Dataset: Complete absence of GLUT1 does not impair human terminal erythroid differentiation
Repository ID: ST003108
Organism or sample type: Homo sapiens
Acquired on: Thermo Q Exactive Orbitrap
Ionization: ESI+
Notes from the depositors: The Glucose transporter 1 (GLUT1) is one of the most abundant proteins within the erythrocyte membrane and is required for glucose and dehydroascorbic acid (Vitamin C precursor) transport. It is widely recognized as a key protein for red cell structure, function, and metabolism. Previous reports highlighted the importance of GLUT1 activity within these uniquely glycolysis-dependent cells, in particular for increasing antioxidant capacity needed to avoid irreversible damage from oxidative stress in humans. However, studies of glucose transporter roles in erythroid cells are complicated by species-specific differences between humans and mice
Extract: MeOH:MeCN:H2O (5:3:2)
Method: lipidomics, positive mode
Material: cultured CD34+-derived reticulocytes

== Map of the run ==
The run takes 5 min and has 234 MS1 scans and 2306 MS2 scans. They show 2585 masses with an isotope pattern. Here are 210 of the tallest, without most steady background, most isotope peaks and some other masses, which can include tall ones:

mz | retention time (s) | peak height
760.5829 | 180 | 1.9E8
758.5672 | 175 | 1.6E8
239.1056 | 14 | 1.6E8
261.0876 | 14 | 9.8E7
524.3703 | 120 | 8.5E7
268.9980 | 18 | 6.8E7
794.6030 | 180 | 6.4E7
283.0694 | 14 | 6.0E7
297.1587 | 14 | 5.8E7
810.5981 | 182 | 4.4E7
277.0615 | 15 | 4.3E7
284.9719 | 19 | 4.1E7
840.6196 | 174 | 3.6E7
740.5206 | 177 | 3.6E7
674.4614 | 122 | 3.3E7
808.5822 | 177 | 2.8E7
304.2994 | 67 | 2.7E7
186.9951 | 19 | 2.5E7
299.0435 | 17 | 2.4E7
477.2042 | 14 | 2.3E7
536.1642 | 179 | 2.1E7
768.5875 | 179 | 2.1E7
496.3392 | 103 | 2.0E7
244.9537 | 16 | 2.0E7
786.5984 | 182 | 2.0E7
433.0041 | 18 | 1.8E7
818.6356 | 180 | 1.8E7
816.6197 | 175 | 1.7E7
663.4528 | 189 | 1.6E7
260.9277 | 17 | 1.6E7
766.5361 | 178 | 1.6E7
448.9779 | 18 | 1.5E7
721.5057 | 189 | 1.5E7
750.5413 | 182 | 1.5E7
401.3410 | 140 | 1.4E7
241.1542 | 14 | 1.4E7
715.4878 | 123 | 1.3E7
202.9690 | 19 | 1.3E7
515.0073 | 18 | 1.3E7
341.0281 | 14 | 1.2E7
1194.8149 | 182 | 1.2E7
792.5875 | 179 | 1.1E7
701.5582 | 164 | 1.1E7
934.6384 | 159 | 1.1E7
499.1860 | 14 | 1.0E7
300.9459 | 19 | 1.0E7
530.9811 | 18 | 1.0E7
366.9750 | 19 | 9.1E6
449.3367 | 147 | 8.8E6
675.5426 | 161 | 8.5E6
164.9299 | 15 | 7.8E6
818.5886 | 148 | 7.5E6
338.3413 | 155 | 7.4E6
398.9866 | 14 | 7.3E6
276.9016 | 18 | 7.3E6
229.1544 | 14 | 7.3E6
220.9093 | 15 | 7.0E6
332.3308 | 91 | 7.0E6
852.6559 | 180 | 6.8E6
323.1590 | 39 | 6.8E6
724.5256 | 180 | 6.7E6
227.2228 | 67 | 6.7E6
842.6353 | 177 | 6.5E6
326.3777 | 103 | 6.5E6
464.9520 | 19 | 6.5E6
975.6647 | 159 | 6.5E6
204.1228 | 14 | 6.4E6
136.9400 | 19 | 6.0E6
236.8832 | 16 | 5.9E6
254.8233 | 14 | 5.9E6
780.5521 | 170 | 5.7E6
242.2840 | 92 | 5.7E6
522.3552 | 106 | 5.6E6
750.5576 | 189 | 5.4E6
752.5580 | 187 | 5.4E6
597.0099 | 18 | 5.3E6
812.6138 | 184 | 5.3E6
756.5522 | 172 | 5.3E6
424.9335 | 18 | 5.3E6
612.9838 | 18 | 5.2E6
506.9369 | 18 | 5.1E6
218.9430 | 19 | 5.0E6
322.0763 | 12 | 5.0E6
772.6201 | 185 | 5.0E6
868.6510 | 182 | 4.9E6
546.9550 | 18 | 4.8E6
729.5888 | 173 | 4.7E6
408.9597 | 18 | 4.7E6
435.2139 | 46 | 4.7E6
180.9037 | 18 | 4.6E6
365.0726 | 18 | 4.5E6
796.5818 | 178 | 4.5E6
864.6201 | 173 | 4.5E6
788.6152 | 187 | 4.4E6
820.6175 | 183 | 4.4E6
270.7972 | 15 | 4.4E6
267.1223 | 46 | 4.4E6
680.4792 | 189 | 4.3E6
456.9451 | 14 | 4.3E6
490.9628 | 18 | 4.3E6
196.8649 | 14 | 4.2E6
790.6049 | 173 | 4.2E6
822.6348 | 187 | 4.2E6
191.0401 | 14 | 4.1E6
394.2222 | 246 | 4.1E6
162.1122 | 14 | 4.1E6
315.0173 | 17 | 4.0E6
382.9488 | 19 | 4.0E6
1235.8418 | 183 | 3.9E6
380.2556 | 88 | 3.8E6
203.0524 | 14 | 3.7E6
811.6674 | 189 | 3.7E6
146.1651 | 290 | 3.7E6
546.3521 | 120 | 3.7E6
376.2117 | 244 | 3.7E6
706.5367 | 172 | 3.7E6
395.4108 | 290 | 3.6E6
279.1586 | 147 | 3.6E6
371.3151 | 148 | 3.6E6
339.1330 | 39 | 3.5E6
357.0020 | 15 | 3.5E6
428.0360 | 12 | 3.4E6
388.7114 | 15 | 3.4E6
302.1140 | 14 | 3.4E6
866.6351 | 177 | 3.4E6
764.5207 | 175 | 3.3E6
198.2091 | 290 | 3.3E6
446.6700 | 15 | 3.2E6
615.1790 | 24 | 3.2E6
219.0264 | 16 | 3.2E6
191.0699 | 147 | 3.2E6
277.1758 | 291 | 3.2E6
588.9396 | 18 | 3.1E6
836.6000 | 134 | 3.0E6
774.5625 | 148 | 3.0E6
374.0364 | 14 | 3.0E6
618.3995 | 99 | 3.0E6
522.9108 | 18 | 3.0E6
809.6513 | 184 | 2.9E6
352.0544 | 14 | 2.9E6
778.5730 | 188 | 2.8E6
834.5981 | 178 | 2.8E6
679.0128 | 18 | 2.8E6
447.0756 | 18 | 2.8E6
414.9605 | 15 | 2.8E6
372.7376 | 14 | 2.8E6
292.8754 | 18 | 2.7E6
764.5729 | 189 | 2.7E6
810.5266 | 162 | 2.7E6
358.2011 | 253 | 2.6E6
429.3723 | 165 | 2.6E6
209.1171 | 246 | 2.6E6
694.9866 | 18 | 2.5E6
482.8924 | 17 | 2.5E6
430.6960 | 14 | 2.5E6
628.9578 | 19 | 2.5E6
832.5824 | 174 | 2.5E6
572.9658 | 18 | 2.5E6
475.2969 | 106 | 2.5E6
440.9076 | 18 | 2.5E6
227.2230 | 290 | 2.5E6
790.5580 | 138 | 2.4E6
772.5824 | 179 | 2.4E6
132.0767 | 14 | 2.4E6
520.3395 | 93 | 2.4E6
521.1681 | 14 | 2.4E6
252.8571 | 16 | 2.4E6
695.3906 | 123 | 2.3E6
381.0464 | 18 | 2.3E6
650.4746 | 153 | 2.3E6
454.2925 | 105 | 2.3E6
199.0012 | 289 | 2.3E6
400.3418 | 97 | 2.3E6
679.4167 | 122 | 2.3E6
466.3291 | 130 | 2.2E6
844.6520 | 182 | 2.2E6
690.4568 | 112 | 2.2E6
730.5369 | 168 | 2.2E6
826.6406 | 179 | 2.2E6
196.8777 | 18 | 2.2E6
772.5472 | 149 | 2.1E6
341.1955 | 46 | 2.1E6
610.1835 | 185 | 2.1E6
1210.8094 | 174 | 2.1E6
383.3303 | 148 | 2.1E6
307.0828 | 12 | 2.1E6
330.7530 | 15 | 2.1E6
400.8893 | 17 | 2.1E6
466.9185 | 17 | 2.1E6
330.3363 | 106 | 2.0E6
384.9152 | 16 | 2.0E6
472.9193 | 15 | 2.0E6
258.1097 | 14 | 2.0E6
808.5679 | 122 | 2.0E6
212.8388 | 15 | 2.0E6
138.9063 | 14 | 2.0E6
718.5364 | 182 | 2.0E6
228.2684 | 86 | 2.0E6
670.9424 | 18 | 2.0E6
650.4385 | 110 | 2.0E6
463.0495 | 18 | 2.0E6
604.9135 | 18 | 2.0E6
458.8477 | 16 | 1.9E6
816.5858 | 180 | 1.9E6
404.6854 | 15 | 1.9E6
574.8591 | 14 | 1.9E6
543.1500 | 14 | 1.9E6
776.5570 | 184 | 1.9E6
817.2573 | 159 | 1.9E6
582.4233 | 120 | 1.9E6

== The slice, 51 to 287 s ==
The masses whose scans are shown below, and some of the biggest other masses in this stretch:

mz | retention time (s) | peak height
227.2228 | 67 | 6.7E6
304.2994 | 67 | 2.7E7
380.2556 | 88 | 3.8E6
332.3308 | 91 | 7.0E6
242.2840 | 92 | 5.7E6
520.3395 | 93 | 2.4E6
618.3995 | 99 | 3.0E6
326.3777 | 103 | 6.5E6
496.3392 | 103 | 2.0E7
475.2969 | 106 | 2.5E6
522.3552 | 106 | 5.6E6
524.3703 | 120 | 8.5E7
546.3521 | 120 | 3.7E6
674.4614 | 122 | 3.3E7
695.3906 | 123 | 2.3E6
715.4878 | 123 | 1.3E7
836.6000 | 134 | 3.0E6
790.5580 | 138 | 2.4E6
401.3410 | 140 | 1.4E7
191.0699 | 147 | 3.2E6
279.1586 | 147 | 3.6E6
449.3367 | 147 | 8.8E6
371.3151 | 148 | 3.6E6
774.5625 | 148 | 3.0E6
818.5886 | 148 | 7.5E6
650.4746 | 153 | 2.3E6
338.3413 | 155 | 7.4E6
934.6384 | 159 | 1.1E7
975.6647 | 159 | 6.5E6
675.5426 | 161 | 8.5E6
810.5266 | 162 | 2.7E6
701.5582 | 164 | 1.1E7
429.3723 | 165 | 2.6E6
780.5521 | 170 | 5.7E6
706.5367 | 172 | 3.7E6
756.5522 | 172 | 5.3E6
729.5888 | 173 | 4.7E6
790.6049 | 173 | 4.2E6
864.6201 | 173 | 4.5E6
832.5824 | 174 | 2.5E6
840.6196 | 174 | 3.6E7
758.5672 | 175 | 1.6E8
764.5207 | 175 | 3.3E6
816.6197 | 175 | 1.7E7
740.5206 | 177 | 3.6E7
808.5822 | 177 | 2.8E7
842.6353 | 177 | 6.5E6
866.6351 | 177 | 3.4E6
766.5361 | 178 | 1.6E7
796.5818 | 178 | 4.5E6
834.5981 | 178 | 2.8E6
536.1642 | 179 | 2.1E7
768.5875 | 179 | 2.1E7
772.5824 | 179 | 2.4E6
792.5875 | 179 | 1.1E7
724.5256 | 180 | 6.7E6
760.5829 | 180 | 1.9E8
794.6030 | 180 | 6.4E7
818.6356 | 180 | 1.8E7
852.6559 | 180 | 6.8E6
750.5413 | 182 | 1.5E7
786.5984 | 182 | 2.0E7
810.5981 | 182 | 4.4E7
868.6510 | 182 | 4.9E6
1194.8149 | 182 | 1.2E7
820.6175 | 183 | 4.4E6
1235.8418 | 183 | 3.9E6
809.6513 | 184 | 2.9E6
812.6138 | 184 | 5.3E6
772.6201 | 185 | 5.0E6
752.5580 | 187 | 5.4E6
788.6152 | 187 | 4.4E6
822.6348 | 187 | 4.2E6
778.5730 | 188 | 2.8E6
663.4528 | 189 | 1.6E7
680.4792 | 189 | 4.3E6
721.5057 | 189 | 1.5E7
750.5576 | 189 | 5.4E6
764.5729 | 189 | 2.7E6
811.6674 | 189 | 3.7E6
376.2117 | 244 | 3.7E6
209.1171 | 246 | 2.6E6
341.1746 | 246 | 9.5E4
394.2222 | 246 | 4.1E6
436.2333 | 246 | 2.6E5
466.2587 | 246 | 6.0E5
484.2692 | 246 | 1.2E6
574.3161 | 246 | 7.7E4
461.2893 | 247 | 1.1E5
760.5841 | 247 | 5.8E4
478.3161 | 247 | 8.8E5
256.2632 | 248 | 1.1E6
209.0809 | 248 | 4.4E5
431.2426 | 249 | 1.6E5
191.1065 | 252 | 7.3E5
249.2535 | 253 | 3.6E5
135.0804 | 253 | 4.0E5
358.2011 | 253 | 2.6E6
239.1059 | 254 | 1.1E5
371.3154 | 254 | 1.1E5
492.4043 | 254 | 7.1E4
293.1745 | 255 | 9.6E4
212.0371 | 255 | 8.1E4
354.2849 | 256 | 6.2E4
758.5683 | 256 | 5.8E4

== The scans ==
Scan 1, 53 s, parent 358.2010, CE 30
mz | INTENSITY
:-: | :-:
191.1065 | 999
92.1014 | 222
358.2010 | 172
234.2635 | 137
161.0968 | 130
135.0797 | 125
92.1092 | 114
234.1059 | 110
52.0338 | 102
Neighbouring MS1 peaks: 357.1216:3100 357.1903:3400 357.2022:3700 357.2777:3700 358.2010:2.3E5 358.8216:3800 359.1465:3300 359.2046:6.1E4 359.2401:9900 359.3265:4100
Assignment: Likely Bisphenol A diglycidyl ether, CC(C)(c1ccc(OCC2CO2)cc1)c1ccc(OCC2CO2)cc1 or a close isomer (C21H24O4, [M+NH4]+). Class: Benzene and substituted derivatives. This scan alone may not settle the call.
Chance of each structure for C21H24O4 [M+NH4]+: Bisphenol A diglycidyl ether, CC(C)(c1ccc(OCC2CO2)cc1)c1ccc(OCC2CO2)cc1 (47%); other (53%)
Peaks: 161.0968 C11H13O+; 191.1065 C12H15O2+; 358.2010 C21H28NO4+ (precursor)

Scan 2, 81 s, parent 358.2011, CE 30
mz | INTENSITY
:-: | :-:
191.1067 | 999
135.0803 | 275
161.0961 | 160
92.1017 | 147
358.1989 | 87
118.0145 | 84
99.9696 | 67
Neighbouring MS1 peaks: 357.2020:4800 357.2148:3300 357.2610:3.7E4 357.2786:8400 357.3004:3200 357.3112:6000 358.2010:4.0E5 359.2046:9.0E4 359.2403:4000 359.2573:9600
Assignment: Likely Bisphenol A diglycidyl ether, CC(C)(c1ccc(OCC2CO2)cc1)c1ccc(OCC2CO2)cc1 (C21H24O4, [M+NH4]+). Class: Benzene and substituted derivatives.
Chance of each structure for C21H24O4 [M+NH4]+: Bisphenol A diglycidyl ether, CC(C)(c1ccc(OCC2CO2)cc1)c1ccc(OCC2CO2)cc1 (88%); other (12%)
Peaks: 135.0803 C9H11O+; 161.0961 C11H13O+; 191.1067 C12H15O2+; 358.1989 C21H28NO4+ (precursor)

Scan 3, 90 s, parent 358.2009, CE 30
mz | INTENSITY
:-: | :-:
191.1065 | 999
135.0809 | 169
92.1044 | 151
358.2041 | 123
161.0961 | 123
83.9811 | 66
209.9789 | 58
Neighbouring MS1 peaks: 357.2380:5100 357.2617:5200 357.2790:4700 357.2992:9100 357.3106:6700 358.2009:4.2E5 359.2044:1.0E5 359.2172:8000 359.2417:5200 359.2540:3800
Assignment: Likely Bisphenol A diglycidyl ether, CC(C)(c1ccc(OCC2CO2)cc1)c1ccc(OCC2CO2)cc1 (C21H24O4, [M+NH4]+). Class: Benzene and substituted derivatives.
Chance of each structure for C21H24O4 [M+NH4]+: Bisphenol A diglycidyl ether, CC(C)(c1ccc(OCC2CO2)cc1)c1ccc(OCC2CO2)cc1 (88%); other (12%)
Peaks: 135.0809 C9H11O+; 161.0961 C11H13O+; 191.1065 C12H15O2+; 358.2041 C21H28NO4+ (precursor)

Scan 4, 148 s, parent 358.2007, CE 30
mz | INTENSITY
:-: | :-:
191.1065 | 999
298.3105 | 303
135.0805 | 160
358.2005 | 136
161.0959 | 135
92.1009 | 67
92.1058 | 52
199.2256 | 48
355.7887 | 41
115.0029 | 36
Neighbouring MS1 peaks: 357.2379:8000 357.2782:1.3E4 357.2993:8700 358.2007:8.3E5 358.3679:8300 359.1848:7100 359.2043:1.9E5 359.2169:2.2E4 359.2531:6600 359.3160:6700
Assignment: Likely Bisphenol A diglycidyl ether, CC(C)(c1ccc(OCC2CO2)cc1)c1ccc(OCC2CO2)cc1 (C21H24O4, [M+NH4]+). Class: Benzene and substituted derivatives.
Chance of each structure for C21H24O4 [M+NH4]+: Bisphenol A diglycidyl ether, CC(C)(c1ccc(OCC2CO2)cc1)c1ccc(OCC2CO2)cc1 (71%); CC(C)(c1ccc(OCC2CO2)cc1)c1ccc(OC2COC2)cc1 (6%); CC(C)(c1ccc(OCC2CO2)cc1)c1ccc(OC2CCO2)cc1 (3%); CC1(Oc2ccc(C(C)(C)c3ccc(OC4(C)CO4)cc3)cc2)CO1 (3%); other (17%)
Peaks: 135.0805 C9H11O+; 161.0959 C11H13O+; 191.1065 C12H15O2+; 358.2005 C21H28NO4+ (precursor)

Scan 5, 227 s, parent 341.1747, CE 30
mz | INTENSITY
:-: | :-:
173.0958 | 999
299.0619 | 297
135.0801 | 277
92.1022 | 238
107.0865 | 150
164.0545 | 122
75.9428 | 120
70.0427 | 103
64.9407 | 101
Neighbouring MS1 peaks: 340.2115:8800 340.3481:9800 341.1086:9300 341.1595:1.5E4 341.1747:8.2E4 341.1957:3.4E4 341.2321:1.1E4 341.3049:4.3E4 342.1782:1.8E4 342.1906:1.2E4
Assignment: Likely Bisphenol A diglycidyl ether, CC(C)(c1ccc(OCC2CO2)cc1)c1ccc(OCC2CO2)cc1 (C21H24O4, [M+H]+). The spectrum may be mixed.
Chance of each structure: Bisphenol A diglycidyl ether, CC(C)(c1ccc(OCC2CO2)cc1)c1ccc(OCC2CO2)cc1 as [M+H]+ (82%); Bisphenol A (2,3-dihydroxypropyl) glycidyl ether, CC(C)(c1ccc(OCC(O)CO)cc1)c1ccc(OCC2CO2)cc1 as [M+H-H2O]+ (3%); other (15%)
Peaks: 107.0865 C8H11+; 135.0801 C9H11O+; 173.0958 C12H13O+

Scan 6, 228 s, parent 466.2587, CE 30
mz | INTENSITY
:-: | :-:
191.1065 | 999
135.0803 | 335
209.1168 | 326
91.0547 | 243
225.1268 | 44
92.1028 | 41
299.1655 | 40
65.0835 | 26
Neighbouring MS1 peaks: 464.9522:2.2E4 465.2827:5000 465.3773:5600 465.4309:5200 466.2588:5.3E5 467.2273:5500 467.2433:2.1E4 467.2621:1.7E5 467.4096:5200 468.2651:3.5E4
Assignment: C28H36NO5+; most likely C28H32O5 as [M+NH4]+. No structure assigned. Class: Benzene and substituted derivatives.
Chance of each structure for C28H32O5 [M+NH4]+: CC(C)(c1ccc(OCC(O)COCc2ccccc2)cc1)c1ccc(OCC2CO2)cc1 (in silico) (19%); other (81%)
Peaks: 91.0547 C7H7+; 135.0803 C9H11O+; 191.1065 C12H15O2+; 299.1655 C19H23O3+

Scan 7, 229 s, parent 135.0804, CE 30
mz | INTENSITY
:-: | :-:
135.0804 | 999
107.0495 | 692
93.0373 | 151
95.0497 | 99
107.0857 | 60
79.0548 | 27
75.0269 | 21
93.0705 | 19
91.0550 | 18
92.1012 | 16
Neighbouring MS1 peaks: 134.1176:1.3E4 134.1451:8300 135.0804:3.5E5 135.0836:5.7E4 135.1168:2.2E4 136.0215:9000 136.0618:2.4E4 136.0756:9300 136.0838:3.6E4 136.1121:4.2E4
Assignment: This mass peaks at the same time as that of scan 2, which has this ion among its fragments, so it may be a piece formed before the scan. Without that clue: The ion is C9H11O+. Class: Phenol ethers.
Peaks: 95.0497 C6H7O+ (loss of C3H4); 107.0495 C7H7O+ (loss of C2H4); 107.0857 C8H11+ (loss of CO); 135.0804 C9H11O+ (precursor)

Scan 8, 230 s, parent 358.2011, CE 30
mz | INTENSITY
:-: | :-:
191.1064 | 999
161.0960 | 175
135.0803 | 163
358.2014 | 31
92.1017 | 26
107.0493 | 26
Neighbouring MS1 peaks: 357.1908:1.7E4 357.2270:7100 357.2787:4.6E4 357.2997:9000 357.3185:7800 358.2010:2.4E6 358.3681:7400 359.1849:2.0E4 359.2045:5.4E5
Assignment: Level 2: Bisphenol A diglycidyl ether | C21H24O4 | [M+NH4]+ | CC(C)(c1ccc(OCC2CO2)cc1)c1ccc(OCC2CO2)cc1. Compound class: Benzenoids > Benzene and substituted derivatives.
Peaks: 107.0493 C7H7O+; 135.0803 C9H11O+; 161.0960 C11H13O+; 191.1064 C12H15O2+; 358.2014 C21H28NO4+ (precursor)

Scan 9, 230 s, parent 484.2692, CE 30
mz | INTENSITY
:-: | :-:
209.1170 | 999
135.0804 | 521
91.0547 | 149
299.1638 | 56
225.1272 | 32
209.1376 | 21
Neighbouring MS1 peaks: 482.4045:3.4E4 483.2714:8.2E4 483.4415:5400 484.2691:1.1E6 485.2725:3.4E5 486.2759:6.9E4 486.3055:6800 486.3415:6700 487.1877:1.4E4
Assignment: The ion is C28H38NO6+. Class: Benzene and substituted derivatives.
Peaks: 91.0547 C7H7+; 135.0804 C9H11O+; 209.1170 C12H17O3+; 299.1638 C19H23O3+

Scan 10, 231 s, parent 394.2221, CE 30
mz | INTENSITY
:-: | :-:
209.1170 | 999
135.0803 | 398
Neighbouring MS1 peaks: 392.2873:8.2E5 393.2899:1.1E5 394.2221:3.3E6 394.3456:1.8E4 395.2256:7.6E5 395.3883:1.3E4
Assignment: Bisphenol A bis(2,3-dihydroxypropyl) ether, CC(C)(c1ccc(OCC(O)CO)cc1)c1ccc(OCC(O)CO)cc1; C21H28O6, [M+NH4]+. No standard was run. Class: Benzene and substituted derivatives.
Chance of each structure for C21H28O6 [M+NH4]+: Bisphenol A bis(2,3-dihydroxypropyl) ether, CC(C)(c1ccc(OCC(O)CO)cc1)c1ccc(OCC(O)CO)cc1 (93%); other (7%)
Peaks: 135.0803 C9H11O+; 209.1170 C12H17O3+

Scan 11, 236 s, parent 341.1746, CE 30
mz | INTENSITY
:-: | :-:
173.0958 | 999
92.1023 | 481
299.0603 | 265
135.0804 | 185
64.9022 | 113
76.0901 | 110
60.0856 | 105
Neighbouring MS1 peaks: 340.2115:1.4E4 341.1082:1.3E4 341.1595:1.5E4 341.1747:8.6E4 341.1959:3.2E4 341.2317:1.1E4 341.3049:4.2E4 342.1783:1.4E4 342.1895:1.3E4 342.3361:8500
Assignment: Likely Bisphenol A diglycidyl ether, CC(C)(c1ccc(OCC2CO2)cc1)c1ccc(OCC2CO2)cc1 (C21H24O4, [M+H]+). The spectrum may be mixed.
Chance of each structure: Bisphenol A diglycidyl ether, CC(C)(c1ccc(OCC2CO2)cc1)c1ccc(OCC2CO2)cc1 as [M+H]+ (83%); Bisphenol A (2,3-dihydroxypropyl) glycidyl ether, CC(C)(c1ccc(OCC(O)CO)cc1)c1ccc(OCC2CO2)cc1 as [M+H-H2O]+ (3%); other (14%)
Peaks: 135.0804 C9H11O+; 173.0958 C12H13O+

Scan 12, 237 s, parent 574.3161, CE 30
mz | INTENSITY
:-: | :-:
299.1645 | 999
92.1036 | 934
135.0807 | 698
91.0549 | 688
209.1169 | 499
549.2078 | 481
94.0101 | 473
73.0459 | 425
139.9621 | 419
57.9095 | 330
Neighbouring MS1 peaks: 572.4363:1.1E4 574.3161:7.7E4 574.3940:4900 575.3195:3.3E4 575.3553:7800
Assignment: Best ion formula, uncertain: C35H44NO6+. This scan alone may not settle the call. Much of the strong signal is not assigned to this ion.

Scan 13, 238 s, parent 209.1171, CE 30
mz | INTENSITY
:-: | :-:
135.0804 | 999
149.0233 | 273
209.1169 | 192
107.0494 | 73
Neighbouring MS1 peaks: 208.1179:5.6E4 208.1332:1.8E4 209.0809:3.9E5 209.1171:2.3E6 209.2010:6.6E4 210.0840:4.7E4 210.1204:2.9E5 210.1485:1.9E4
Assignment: Elutes with scan 10, whose fragments include this mass, so it may be a piece broken off in the ion source. From this scan alone: The ion is C12H17O3+. Possibly formed in the source.
Peaks: 107.0494 C7H7O+; 135.0804 C9H11O+ (loss of C3H6O2); 209.1169 C12H17O3+ (precursor)

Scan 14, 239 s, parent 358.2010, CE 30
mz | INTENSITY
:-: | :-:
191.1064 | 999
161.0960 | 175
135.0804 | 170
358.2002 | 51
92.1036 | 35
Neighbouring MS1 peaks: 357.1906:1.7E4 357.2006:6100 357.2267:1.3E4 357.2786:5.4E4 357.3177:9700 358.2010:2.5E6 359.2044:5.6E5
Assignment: The ion is C21H28NO4+. Class: Benzene and substituted derivatives.
Peaks: 135.0804 C9H11O+; 161.0960 C11H13O+; 191.1064 C12H15O2+; 358.2002 C21H28NO4+ (precursor)

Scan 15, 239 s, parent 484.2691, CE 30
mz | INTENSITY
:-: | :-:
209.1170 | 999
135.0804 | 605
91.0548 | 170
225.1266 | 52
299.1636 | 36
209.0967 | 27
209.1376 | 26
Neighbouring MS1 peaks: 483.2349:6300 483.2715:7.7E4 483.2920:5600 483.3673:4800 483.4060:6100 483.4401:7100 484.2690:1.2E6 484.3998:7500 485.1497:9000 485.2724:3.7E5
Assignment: C28H38NO6+; most likely C28H34O6 as [M+NH4]+. No structure assigned. Class: Benzene and substituted derivatives.
Chance of each structure for C28H34O6 [M+NH4]+: CC(C)(c1ccc(OCC(O)CO)cc1)c1ccc(OCC(O)COCc2ccccc2)cc1 (in silico) (22%); other (78%)
Peaks: 91.0548 C7H7+; 135.0804 C9H11O+; 209.1170 C12H17O3+

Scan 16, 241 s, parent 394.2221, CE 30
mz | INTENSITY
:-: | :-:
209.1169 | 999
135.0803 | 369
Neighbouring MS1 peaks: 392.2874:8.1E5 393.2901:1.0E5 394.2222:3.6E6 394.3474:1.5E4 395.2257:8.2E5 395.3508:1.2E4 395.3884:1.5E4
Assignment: Bisphenol A bis(2,3-dihydroxypropyl) ether, CC(C)(c1ccc(OCC(O)CO)cc1)c1ccc(OCC(O)CO)cc1; C21H28O6, [M+NH4]+. No standard was run. Class: Benzene and substituted derivatives.
Chance of each structure for C21H28O6 [M+NH4]+: Bisphenol A bis(2,3-dihydroxypropyl) ether, CC(C)(c1ccc(OCC(O)CO)cc1)c1ccc(OCC(O)CO)cc1 (93%); other (7%)
Peaks: 135.0803 C9H11O+; 209.1169 C12H17O3+

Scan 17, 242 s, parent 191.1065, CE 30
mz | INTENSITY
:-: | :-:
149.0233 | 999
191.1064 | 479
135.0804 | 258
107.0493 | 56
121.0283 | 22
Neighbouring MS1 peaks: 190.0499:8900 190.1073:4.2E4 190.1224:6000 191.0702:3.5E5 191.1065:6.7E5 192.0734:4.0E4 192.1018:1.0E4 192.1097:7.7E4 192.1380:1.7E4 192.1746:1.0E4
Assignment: This mass peaks at the same time as that of scan 1, whose fragments include this mass, so it may be a piece formed before the scan. Without that clue: The ion is C12H15O2+. This ion alone may not settle the call. Much of the strong signal is not assigned to this ion.

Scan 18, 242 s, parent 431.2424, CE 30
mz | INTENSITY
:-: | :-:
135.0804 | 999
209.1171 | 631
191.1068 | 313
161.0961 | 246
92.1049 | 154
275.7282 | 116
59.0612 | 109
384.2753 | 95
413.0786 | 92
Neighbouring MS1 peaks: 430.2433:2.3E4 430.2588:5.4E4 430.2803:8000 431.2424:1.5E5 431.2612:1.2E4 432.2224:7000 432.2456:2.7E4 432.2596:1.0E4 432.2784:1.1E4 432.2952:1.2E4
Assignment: C25H35O6+; most likely C25H34O6 as [M+H]+. No structure assigned. Class: Benzene and substituted derivatives.
Peaks: 135.0804 C9H11O+; 161.0961 C11H13O+; 191.1068 C12H15O2+; 209.1171 C12H17O3+

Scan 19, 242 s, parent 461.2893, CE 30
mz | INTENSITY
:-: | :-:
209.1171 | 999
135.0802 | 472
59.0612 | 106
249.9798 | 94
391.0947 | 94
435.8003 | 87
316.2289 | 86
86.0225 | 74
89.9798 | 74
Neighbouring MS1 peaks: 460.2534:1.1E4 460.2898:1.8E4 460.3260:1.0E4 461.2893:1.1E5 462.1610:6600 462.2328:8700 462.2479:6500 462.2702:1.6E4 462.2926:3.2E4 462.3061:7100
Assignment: Best ion formula, uncertain: C27H41O6+. This ion alone may not settle the call.
Peaks: 135.0802 C9H11O+; 209.1171 C12H17O3+

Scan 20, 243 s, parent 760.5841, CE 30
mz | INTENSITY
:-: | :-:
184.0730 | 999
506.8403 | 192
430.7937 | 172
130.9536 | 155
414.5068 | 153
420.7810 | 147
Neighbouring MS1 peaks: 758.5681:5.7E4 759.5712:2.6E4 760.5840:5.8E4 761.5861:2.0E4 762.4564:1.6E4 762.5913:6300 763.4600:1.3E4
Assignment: PC 34:1, C42H82NO8P, [M+H]+; phosphatidylcholine by its class-specific fragments. Sum composition; the individual chains are not resolved.
Peaks: 130.9536 C3O4P+; 184.0730 C5H15NO4P+

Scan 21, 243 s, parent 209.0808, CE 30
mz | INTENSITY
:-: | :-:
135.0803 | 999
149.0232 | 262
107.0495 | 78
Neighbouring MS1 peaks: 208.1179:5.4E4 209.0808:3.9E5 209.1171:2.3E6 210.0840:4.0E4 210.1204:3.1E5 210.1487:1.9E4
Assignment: C11H13O4+; most likely C11H12O4 as [M+H]+. No structure assigned. The spectrum may be mixed.
Peaks: 107.0495 C7H7O+; 135.0803 C9H11O+ (loss of C2H2O3); 149.0232 C8H5O3+ (loss of C3H8O)

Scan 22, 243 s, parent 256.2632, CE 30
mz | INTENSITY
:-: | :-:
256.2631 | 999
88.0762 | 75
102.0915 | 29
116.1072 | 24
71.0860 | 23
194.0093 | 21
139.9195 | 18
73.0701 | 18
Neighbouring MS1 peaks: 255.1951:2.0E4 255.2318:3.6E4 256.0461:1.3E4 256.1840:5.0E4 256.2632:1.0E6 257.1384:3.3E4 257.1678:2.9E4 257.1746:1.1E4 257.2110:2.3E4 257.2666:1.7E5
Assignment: C16H34NO+; most likely C16H33NO as [M+H]+. No structure assigned.
Chance of each structure for C16H33NO [M+H]+: Palmitamide, CCCCCCCCCCCCCCCC(N)=O (17%); 4-Dodecylmorpholine, CCCCCCCCCCCCN1CCOCC1 (6%); other (77%)
Peaks: 71.0860 C5H11+; 88.0762 C4H10NO+; 102.0915 C5H12NO+; 116.1072 C6H14NO+; 256.2631 C16H34NO+ (precursor)

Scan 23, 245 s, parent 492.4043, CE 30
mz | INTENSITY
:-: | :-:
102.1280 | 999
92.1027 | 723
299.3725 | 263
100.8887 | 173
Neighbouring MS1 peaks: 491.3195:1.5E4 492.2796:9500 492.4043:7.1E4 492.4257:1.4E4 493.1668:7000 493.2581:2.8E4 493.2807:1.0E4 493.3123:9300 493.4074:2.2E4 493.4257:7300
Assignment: Best ion formula, uncertain: C30H54NO4+. Much of the strong signal is not assigned to this ion.

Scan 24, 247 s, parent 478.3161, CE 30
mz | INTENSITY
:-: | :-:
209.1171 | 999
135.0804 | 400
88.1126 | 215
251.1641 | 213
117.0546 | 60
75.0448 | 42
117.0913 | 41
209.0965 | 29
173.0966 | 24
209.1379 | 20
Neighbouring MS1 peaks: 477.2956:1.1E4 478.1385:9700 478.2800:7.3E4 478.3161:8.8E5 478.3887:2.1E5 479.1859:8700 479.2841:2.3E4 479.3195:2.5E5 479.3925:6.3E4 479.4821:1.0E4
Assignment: Best ion formula, uncertain: C27H44NO6+. Class: Benzene and substituted derivatives.
Peaks: 75.0448 C3H7O2+; 117.0546 C5H9O3+; 117.0913 C6H13O2+; 135.0804 C9H11O+; 209.1171 C12H17O3+; 251.1641 C15H23O3+

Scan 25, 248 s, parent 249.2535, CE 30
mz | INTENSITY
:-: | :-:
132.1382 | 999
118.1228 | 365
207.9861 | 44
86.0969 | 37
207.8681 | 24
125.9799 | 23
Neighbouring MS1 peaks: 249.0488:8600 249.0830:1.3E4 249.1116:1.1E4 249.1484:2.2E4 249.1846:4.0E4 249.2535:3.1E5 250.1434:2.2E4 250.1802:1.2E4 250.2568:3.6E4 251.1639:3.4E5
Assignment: No annotation.

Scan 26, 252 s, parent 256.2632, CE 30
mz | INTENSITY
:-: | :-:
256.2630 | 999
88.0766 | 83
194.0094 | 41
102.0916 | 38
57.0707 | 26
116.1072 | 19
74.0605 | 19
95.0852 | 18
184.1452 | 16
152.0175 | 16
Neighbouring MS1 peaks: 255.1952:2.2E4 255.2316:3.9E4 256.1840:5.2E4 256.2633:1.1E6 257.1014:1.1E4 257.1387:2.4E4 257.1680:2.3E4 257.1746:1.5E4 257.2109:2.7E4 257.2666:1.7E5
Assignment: The ion is C16H34NO+. Class: Fatty Acyls. Possibly formed in the source.
Peaks: 57.0707 C4H9+; 74.0605 C3H8NO+; 88.0766 C4H10NO+; 95.0852 C7H11+; 102.0916 C5H12NO+; 116.1072 C6H14NO+; 256.2630 C16H34NO+ (precursor)

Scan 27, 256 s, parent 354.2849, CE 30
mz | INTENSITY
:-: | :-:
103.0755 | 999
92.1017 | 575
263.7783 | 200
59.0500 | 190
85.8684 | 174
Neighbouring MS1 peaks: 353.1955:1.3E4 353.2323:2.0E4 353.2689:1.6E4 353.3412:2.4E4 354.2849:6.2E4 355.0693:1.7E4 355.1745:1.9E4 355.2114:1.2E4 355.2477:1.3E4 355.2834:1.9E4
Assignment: Best ion formula, uncertain: C17H40NO6+. Class: Organooxygen compounds. This scan alone may not settle the call.
Chance of each structure for C17H36O6 [M+NH4]+: CCCCCCOCCOCCOCCOCCOCCOC (14%); other (86%)
Peaks: 59.0500 C3H7O+; 103.0755 C5H11O2+

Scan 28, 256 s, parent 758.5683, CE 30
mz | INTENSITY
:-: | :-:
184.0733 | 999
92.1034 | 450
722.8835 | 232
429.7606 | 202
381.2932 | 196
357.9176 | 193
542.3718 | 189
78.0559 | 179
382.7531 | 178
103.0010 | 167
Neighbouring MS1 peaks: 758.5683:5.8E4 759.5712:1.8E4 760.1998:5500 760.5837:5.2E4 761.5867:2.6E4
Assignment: [M+H]+ of PC 34:2, C42H80NO8P (rule-based lipid annotation).
Peaks: 78.0559 C2H8NO2+; 184.0733 C5H15NO4P+

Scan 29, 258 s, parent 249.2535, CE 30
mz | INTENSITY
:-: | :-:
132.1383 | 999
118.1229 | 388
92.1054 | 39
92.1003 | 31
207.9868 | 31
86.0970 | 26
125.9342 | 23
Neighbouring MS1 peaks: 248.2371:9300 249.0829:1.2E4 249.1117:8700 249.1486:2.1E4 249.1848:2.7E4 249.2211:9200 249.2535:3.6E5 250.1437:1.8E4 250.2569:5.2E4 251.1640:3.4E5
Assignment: Unassigned.

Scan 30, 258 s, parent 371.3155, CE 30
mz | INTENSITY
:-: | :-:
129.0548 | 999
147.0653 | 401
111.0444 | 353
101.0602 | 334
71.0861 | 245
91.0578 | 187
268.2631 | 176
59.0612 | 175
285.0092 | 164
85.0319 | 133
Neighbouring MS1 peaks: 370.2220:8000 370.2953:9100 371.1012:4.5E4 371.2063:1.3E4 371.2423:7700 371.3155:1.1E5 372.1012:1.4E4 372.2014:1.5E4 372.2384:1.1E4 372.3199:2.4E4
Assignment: Likely Di(2-ethylhexyl) adipate, CCCCC(CC)COC(=O)CCCCC(=O)OCC(CC)CCCC (C22H42O4, [M+H]+). Class: Fatty Acyls.
Chance of each structure for C22H42O4 [M+H]+: Di(2-ethylhexyl) adipate, CCCCC(CC)COC(=O)CCCCC(=O)OCC(CC)CCCC (85%); other (15%)
Peaks: 71.0861 C5H11+; 101.0602 C5H9O2+; 111.0444 C6H7O2+; 129.0548 C6H9O3+; 147.0653 C6H11O4+

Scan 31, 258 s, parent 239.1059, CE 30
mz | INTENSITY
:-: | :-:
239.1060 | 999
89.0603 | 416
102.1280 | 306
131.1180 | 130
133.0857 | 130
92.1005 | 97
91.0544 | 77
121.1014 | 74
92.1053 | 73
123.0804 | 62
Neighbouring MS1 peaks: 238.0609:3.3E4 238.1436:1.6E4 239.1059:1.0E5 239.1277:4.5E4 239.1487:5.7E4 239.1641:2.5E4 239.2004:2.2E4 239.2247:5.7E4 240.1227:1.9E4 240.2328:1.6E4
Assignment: Best ion formula, uncertain: C8H19N2O4S+. This spectrum alone may not be enough to confirm it. The spectrum may be mixed.
Chance of each structure for C8H18N2O4S [M+H]+: 4-(2-Hydroxyethyl)-1-piperazineethanesulfonic acid, O=S(=O)(O)CCN1CCN(CCO)CC1 (35%); other (65%)
Peaks: 89.0603 C4H9O2+; 91.0544 C7H7+; 102.1280 C6H16N+; 123.0804 C8H11O+; 131.1180 C6H15N2O+; 133.0857 C6H13O3+; 239.1060 C8H19N2O4S+ (precursor)

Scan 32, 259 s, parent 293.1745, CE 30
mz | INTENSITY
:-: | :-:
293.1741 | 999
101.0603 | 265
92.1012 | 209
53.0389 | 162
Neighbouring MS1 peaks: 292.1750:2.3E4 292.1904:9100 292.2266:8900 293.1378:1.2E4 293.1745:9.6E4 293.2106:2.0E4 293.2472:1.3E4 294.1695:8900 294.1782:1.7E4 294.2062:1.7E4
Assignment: Best ion formula, uncertain: C17H25O4+.
Peaks: 53.0389 C4H5+; 101.0603 C5H9O2+; 293.1741 C17H25O4+ (precursor)

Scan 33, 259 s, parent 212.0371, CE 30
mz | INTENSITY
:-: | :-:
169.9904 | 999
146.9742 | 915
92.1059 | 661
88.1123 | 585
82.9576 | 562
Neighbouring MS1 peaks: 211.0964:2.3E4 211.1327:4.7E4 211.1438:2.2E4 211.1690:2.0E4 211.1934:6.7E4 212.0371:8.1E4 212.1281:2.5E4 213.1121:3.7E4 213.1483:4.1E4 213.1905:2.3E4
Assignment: Likely iron adduct ion: FeC8H14NO2+. The spectrum may be mixed.

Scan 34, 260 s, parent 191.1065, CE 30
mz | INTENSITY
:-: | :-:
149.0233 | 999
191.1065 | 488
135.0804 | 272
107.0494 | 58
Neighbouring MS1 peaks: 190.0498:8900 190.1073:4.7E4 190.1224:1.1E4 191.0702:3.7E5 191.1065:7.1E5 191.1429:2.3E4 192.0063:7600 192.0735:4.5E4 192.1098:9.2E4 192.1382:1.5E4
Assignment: This mass peaks at the same time as that of scan 1, whose fragments include this mass, so it may be a piece formed before the scan. Without that clue: The ion is C12H15O2+. This ion alone may not settle the call. Much of the strong signal is not assigned to this ion.

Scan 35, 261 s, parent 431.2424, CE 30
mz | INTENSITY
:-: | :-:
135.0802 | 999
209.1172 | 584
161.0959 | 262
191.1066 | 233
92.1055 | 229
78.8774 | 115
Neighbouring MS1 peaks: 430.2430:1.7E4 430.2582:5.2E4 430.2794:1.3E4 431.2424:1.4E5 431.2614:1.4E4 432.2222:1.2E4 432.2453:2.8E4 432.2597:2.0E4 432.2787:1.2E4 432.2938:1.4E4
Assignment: C25H35O6+; most likely C25H34O6 as [M+H]+. No structure assigned. Class: Benzene and substituted derivatives.
Peaks: 135.0802 C9H11O+; 161.0959 C11H13O+; 191.1066 C12H15O2+; 209.1172 C12H17O3+

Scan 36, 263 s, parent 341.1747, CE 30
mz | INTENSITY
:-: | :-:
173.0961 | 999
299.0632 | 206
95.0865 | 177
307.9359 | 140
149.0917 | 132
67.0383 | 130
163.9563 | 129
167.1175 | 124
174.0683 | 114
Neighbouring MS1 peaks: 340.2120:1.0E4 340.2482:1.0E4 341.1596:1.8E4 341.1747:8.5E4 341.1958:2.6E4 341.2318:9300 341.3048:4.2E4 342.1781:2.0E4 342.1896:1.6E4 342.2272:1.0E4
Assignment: Best ion formula, uncertain: C21H25O4+. The spectrum may be mixed.
Chance of each structure for C21H24O4 [M+H]+: COc1ccc2c(c1)C1C(C(=O)O)CC3=C(C(C)=O)CCC3C1CC2 (8%); COc1ccc2c(c1)CCCC=C2c1cc(OC)c(OC)c(OC)c1 (4%); other (88%)
Peaks: 95.0865 C7H11+; 173.0961 C12H13O+; 174.0683 C11H10O2+•

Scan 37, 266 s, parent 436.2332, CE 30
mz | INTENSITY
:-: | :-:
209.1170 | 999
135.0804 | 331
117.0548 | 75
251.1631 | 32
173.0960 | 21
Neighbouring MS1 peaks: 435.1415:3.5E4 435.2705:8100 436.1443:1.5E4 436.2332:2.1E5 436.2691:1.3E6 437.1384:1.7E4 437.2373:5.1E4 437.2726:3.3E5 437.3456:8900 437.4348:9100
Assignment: C23H34NO7+; most likely C23H30O7 as [M+NH4]+. No structure assigned. Class: Benzene and substituted derivatives.
Chance of each structure for C23H30O7 [M+NH4]+: CC(=O)OCC(O)COc1ccc(C(C)(C)c2ccc(OCC(O)CO)cc2)cc1 (in silico) (20%); CC(=O)OC(CO)COc1ccc(C(C)(C)c2ccc(OCC(O)CO)cc2)cc1 (in silico) (4%); other (76%)
Peaks: 117.0548 C5H9O3+; 135.0804 C9H11O+; 209.1170 C12H17O3+

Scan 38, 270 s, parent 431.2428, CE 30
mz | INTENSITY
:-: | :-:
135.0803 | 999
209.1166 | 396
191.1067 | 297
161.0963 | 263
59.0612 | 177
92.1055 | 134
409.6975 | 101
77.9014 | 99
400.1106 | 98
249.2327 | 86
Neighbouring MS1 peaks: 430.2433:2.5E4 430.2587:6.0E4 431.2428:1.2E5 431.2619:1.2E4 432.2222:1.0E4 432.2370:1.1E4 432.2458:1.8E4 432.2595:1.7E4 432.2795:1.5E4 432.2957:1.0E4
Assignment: Best ion formula, uncertain: C25H35O6+. Class: Benzene and substituted derivatives. This scan alone may not settle the call.
Peaks: 135.0803 C9H11O+; 161.0963 C11H13O+; 191.1067 C12H15O2+

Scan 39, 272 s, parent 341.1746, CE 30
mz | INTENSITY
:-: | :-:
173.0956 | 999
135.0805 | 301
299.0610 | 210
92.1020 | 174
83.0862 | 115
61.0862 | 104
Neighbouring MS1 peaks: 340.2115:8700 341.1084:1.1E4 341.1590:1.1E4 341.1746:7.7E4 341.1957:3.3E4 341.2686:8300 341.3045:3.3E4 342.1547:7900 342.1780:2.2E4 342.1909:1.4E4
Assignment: Best ion formula, uncertain: C21H25O4+. This scan alone may not settle the call. The spectrum may be mixed.

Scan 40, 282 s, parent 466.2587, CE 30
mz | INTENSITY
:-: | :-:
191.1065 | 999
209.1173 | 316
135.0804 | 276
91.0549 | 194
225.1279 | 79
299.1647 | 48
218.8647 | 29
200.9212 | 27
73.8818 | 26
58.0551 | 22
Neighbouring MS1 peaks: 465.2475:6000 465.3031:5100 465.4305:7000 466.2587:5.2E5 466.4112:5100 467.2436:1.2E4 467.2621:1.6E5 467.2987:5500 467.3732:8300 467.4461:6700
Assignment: C28H36NO5+; most likely C28H32O5 as [M+NH4]+. No structure assigned. Class: Benzene and substituted derivatives.
Chance of each structure for C28H32O5 [M+NH4]+: CC(C)(c1ccc(OCC(O)COCc2ccccc2)cc1)c1ccc(OCC2CO2)cc1 (in silico) (19%); other (81%)
Peaks: 91.0549 C7H7+; 135.0804 C9H11O+; 191.1065 C12H15O2+; 209.1173 C12H17O3+; 225.1279 C16H17O+; 299.1647 C19H23O3+

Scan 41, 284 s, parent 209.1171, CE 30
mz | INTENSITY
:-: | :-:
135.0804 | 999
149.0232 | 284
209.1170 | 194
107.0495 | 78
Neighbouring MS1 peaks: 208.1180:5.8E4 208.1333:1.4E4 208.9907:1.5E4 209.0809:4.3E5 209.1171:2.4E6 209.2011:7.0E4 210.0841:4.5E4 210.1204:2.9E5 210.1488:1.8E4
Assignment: This mass peaks at the same time as that of scan 10, which has this ion among its fragments, so it may be a piece formed before the scan. Going by this scan only: The ion is C12H17O3+. Possibly formed in the source.
Peaks: 107.0495 C7H7O+; 135.0804 C9H11O+ (loss of C3H6O2); 209.1170 C12H17O3+ (precursor)

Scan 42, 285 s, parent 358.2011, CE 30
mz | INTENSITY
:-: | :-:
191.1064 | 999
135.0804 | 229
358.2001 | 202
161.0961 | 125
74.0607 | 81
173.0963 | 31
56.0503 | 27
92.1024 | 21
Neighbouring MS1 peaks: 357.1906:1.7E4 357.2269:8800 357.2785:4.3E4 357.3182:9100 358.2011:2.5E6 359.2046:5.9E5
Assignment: The ion is C21H28NO4+. Class: Benzene and substituted derivatives.
Peaks: 135.0804 C9H11O+; 161.0961 C11H13O+; 191.1064 C12H15O2+; 358.2001 C21H28NO4+ (precursor)

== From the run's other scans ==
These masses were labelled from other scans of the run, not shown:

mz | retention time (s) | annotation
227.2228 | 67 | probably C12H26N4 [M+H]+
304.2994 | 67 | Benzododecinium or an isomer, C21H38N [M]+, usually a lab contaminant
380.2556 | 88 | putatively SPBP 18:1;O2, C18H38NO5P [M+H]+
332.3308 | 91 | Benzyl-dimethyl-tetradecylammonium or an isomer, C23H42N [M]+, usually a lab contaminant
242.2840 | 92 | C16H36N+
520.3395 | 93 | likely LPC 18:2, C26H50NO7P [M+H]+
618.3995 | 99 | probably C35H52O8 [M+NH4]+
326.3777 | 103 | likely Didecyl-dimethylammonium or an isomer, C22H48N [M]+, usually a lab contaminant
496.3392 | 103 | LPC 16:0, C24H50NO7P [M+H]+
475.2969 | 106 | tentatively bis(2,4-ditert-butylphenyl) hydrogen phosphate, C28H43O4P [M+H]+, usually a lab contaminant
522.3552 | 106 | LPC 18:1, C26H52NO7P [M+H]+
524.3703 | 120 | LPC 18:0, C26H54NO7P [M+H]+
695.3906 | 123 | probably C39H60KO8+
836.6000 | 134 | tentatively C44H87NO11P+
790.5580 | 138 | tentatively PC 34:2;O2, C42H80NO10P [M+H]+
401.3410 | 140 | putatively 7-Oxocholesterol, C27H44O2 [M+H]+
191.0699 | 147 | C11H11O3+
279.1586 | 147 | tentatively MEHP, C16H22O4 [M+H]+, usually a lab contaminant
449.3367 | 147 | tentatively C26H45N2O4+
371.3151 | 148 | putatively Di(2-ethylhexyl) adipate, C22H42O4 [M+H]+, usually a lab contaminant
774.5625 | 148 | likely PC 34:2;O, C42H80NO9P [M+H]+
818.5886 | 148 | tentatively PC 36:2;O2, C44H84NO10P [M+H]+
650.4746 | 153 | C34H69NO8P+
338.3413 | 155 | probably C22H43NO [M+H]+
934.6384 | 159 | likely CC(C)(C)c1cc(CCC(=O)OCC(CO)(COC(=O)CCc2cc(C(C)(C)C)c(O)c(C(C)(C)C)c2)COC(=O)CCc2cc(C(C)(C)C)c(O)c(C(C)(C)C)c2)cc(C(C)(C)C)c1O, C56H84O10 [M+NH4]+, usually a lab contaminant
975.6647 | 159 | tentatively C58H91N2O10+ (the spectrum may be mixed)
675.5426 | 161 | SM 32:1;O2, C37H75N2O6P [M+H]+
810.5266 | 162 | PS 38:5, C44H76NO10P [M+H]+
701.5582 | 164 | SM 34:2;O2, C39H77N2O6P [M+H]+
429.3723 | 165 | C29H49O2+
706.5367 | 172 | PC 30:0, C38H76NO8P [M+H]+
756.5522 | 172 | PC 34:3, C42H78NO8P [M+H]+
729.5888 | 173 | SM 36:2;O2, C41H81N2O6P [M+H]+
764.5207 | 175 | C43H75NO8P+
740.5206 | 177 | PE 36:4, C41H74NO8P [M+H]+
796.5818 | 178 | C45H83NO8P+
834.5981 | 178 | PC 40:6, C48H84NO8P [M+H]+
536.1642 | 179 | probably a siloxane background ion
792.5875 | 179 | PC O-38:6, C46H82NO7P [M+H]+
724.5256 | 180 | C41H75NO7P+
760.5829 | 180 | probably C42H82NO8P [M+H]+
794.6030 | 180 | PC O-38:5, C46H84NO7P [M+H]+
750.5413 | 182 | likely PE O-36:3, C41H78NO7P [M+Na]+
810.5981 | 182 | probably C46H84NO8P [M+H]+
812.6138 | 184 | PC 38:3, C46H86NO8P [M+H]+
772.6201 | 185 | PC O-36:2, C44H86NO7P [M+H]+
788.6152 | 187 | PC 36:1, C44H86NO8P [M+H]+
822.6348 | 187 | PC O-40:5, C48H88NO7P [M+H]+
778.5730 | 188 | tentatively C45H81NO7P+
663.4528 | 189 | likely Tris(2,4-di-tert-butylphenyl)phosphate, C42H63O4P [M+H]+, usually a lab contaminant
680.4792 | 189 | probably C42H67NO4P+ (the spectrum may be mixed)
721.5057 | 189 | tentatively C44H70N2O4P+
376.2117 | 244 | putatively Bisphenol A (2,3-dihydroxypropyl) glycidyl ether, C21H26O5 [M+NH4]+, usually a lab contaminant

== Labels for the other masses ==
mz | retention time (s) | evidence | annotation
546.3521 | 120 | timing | probably [M+Na]+ of the molecule that gives 524.3703 (LPC 18:0)
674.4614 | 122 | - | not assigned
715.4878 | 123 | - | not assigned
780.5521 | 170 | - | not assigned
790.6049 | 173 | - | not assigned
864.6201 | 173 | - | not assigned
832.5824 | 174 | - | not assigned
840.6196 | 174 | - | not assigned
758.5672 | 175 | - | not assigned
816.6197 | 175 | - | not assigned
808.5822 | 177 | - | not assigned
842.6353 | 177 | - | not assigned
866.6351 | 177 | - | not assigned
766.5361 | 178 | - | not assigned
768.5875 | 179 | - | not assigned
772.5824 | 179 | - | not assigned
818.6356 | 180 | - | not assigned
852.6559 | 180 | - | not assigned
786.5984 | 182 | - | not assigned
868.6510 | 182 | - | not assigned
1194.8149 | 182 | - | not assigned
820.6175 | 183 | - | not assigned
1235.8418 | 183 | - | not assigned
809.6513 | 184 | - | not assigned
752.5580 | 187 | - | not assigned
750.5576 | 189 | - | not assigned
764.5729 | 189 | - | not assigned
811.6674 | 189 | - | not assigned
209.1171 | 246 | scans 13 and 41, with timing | C12H17O3+, probably an in-source fragment of the molecule that gives 394.2222 (Bisphenol A bis(2,3-dihydroxypropyl) ether), usually a lab contaminant
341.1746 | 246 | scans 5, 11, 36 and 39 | likely Bisphenol A diglycidyl ether, C21H24O4 [M+H]+ (the spectrum may be mixed), usually a lab contaminant
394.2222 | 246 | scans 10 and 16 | Bisphenol A bis(2,3-dihydroxypropyl) ether, C21H28O6 [M+NH4]+, usually a lab contaminant
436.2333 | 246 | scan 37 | probably C23H30O7 [M+NH4]+
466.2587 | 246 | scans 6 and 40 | probably C28H32O5 [M+NH4]+
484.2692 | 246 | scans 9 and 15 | probably C28H34O6 [M+NH4]+
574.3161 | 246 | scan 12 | tentatively C35H44NO6+ (the spectrum may be mixed)
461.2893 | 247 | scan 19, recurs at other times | tentatively C27H41O6+ (perhaps background, or a peak's tail)
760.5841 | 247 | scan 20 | PC 34:1, C42H82NO8P [M+H]+
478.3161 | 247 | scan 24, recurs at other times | tentatively C27H44NO6+ (perhaps background, or a peak's tail)
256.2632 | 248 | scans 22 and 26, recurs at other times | probably C16H33NO [M+H]+ (perhaps background, or a peak's tail)
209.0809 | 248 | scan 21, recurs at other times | probably C11H12O4 [M+H]+ (the spectrum may be mixed) (perhaps background, or a peak's tail)
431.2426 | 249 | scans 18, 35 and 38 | probably C25H34O6 [M+H]+
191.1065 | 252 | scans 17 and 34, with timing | C12H15O2+, probably an in-source fragment of the molecule that gives 358.2011 (likely Bisphenol A diglycidyl ether or an isomer), usually a lab contaminant
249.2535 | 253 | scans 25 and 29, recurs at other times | not assigned (perhaps background, or a peak's tail)
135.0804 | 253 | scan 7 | C9H11O+
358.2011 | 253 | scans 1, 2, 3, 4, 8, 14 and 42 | likely Bisphenol A diglycidyl ether or an isomer, C21H24O4 [M+NH4]+, usually a lab contaminant
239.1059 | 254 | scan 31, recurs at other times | tentatively C8H19N2O4S+ (the spectrum may be mixed) (perhaps background, or a peak's tail)
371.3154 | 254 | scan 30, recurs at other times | likely Di(2-ethylhexyl) adipate, C22H42O4 [M+H]+, usually a lab contaminant (perhaps background, or a peak's tail)
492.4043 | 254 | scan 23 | tentatively C30H54NO4+ (the spectrum may be mixed)
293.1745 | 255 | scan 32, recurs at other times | tentatively C17H25O4+ (perhaps background, or a peak's tail)
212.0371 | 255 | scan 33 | probably an iron adduct ion
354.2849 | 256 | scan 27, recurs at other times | tentatively C17H40NO6+ (perhaps background, or a peak's tail)
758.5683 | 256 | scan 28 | PC 34:2, C42H80NO8P [M+H]+

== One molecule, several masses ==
- At 120 s, 2 masses probably come from one molecule, LPC 18:0 (C26H54NO7P): 524.3703 [M+H]+ and 546.3521 [M+Na]+.
- At 246 s, 2 masses probably come from one molecule, Bisphenol A bis(2,3-dihydroxypropyl) ether (C21H28O6), usually a lab contaminant: 394.2222 [M+NH4]+ and 209.1171 fragment.
- At 253 s, 2 masses probably come from one molecule, likely Bisphenol A diglycidyl ether or an isomer (C21H24O4), usually a lab contaminant: 358.2011 [M+NH4]+ and 191.1065 fragment.